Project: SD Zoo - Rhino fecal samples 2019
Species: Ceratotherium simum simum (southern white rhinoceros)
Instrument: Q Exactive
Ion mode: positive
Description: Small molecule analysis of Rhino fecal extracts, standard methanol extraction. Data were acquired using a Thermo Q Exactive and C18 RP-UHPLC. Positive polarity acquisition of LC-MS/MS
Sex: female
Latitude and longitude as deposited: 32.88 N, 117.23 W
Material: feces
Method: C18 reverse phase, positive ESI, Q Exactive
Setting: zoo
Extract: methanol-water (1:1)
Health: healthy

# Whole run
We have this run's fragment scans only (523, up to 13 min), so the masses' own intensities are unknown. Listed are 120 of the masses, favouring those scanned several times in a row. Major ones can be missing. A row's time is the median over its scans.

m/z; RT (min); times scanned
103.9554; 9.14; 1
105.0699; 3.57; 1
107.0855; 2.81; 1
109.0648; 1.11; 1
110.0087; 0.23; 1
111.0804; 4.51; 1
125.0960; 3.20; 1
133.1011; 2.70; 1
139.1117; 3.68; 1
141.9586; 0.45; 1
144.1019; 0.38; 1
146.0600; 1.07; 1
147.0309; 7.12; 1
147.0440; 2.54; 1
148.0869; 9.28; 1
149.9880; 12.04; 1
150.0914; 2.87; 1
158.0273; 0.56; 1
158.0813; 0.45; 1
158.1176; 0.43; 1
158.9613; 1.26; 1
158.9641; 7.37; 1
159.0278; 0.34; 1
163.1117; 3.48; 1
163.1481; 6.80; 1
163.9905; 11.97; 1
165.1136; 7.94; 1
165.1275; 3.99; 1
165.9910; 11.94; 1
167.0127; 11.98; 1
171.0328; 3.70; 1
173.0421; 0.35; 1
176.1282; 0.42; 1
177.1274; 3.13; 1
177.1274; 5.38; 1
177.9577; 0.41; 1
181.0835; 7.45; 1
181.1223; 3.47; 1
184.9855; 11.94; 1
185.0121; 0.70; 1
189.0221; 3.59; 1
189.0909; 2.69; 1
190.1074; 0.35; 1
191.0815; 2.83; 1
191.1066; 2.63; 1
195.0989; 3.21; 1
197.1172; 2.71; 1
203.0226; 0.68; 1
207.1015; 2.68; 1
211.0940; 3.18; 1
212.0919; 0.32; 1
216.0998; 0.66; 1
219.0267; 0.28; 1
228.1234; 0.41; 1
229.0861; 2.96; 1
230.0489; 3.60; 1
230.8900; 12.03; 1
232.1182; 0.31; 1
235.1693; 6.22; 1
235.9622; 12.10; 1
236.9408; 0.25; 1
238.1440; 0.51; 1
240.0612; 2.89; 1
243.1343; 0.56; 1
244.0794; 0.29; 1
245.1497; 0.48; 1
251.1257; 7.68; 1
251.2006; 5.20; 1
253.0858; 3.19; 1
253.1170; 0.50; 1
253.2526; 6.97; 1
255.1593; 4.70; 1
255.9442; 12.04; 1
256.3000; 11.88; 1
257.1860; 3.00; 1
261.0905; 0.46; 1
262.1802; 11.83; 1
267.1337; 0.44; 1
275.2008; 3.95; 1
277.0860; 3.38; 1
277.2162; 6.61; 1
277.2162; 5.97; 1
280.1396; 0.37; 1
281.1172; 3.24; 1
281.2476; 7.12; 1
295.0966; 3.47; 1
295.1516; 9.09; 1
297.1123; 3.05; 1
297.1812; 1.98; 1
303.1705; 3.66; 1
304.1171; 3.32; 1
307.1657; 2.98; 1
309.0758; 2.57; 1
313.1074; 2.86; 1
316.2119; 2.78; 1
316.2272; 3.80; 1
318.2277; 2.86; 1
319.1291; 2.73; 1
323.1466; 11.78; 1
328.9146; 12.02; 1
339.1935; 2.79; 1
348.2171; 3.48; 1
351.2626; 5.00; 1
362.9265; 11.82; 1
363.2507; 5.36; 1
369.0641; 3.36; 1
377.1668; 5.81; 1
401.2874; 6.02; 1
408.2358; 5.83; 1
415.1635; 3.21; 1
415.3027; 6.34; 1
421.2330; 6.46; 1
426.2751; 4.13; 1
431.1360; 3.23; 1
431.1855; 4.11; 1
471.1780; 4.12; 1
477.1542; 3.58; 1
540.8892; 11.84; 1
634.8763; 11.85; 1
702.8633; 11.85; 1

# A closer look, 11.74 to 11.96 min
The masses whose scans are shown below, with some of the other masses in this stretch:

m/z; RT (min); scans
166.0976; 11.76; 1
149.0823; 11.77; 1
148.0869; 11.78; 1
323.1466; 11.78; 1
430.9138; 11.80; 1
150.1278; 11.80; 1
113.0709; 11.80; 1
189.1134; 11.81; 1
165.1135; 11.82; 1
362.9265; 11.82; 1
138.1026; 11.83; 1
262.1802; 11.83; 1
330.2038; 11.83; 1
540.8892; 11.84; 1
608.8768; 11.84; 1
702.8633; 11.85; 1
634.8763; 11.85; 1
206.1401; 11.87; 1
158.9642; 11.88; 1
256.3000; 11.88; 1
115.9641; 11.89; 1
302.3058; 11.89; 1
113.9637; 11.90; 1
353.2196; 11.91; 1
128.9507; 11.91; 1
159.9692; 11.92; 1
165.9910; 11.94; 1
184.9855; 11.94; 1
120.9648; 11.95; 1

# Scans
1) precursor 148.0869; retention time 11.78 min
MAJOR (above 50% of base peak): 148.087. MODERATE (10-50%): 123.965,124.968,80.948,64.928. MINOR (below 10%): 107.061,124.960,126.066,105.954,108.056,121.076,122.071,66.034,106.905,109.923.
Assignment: Best ion formula, uncertain: C8H10N3+.

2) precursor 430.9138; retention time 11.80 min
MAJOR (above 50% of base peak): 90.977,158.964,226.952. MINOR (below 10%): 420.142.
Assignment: Likely salt cluster ion.

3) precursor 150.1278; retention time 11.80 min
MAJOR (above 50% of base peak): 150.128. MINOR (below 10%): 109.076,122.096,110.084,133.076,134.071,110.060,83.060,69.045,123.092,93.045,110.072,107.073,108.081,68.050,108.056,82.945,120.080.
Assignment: Composition C10H16N+; not identified further.

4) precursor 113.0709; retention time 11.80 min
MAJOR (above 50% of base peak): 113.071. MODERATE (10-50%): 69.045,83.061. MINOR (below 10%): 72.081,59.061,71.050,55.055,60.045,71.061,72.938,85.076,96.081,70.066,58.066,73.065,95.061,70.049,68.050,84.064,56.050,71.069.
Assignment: Ion C5H9N2O+, likely [M+H]+ of C5H8N2O; structure open.
Peaks:
- 113.071: precursor
- 85.076: C4H9N2+ (loss of CO)
- 83.061: C4H7N2+ (loss of CH2O)
- 71.061: C3H7N2+ (loss of C2H2O)
- 71.050: C4H7O+ (loss of CH2N2)
- 70.066: C4H8N+ (loss of HNCO)
- 69.045: C3H5N2+ (loss of C2H4O)
- 60.045: C2H6NO+ (loss of C3H3N)
- 59.061: C2H7N2+ (loss of C3H2O)
- 58.066: C3H8N+ (loss of C2HNO)
- 55.055: C4H7+ (loss of CH2N2O)
Possible structures for C5H8N2O [M+H]+ (probability):
- OCCn1ccnc1 0.17
- none of these 0.83

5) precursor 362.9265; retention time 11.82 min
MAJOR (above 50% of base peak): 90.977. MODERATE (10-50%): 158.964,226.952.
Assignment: Likely salt cluster ion.

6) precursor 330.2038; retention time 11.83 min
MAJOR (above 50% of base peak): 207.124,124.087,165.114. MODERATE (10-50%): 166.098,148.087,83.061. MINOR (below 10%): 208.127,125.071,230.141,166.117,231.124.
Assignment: Best ion formula, uncertain: C16H24N7O+. Another ion of the same compound would help confirm this.
Peaks:
- 230.141: C12H16N5+
- 207.124: C10H15N4O+
- 166.098: C8H12N3O+
- 165.114: C8H13N4+
- 148.087: C8H10N3+
- 125.071: C6H9N2O+
- 124.087: C6H10N3+
- 83.061: C4H7N2+

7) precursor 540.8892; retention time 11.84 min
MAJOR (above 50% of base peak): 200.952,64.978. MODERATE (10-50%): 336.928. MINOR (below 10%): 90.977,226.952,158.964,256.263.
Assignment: Likely inorganic or metal-containing ion.

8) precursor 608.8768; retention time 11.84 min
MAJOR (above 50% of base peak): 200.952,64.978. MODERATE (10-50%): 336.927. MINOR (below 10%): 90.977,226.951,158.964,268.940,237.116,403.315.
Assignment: Likely inorganic or metal-containing ion.

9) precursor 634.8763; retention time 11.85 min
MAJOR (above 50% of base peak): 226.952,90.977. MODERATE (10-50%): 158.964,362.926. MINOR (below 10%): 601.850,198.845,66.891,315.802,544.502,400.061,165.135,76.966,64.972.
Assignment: Likely salt cluster ion.

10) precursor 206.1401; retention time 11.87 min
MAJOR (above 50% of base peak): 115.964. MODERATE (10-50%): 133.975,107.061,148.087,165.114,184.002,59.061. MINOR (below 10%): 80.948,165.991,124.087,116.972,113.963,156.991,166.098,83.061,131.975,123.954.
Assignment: Composition C10H16N5+; not identified further. Much of the strong signal is not assigned to this ion.

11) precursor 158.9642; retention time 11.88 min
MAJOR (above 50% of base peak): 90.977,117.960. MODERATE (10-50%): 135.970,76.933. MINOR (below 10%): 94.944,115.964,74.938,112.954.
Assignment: Likely salt cluster ion.

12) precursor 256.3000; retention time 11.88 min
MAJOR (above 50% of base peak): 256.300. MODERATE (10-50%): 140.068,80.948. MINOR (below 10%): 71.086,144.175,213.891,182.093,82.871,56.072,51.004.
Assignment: Best ion formula, uncertain: C17H38N+. This scan alone may not settle the call.

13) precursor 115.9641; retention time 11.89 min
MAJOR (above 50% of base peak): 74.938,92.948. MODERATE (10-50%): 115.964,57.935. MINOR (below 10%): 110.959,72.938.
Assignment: Likely inorganic or metal-containing ion.

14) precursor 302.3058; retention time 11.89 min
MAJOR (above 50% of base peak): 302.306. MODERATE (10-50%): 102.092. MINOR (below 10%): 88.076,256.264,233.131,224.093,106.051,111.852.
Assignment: Best ion formula, uncertain: C18H40NO2+.
Peaks:
- 302.306: precursor
- 256.264: C16H34NO+ (loss of C2H6O)
- 102.092: C5H12NO+
- 88.076: C4H10NO+

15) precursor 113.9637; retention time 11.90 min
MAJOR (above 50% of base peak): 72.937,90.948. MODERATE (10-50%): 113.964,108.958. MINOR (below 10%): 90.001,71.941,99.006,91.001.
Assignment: Probably not a sample metabolite as such: iron adduct ion, FeC2H4NO+.

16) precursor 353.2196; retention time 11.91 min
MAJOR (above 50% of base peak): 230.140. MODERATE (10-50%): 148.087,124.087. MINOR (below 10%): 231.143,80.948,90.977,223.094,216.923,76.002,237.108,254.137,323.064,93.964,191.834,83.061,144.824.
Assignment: Probably not a sample metabolite as such: magnesium adduct ion, MgC13H35N3O4S+. This scan alone may not settle the call.

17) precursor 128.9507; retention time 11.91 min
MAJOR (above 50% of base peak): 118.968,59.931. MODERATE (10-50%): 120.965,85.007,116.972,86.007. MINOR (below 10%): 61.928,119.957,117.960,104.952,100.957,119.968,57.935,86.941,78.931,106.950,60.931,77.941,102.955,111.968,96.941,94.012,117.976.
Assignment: Likely inorganic or metal-containing ion.

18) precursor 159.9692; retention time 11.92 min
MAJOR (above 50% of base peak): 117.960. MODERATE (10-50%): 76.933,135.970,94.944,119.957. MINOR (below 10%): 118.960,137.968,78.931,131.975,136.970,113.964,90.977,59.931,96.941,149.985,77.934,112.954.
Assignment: Likely inorganic or metal-containing ion.

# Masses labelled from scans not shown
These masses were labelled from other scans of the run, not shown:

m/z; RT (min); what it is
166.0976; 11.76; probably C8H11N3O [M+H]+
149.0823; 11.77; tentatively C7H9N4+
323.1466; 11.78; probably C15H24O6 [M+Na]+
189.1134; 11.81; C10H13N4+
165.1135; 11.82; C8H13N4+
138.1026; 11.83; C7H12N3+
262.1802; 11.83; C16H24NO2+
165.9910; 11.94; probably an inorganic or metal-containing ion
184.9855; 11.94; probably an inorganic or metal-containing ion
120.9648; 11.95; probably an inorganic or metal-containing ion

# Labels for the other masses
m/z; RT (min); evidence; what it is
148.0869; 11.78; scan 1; tentatively C8H10N3+
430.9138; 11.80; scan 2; probably a salt cluster ion
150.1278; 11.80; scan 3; probably C10H16N+
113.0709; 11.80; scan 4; probably C5H8N2O [M+H]+
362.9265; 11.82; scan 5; probably a salt cluster ion
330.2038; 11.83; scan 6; tentatively C16H24N7O+
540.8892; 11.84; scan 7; probably an inorganic or metal-containing ion
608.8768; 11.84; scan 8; probably an inorganic or metal-containing ion
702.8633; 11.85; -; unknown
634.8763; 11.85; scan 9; probably a salt cluster ion
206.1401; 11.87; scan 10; probably C10H16N5+ (the spectrum may be mixed)
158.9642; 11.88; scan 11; probably a salt cluster ion
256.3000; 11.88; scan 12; tentatively C17H38N+
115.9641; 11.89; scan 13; probably an inorganic or metal-containing ion
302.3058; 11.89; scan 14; tentatively C18H40NO2+
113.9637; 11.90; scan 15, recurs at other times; probably an iron adduct ion (perhaps background, or a peak's tail)
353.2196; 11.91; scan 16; probably a magnesium adduct ion
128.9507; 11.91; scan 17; probably an inorganic or metal-containing ion
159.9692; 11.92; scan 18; probably an inorganic or metal-containing ion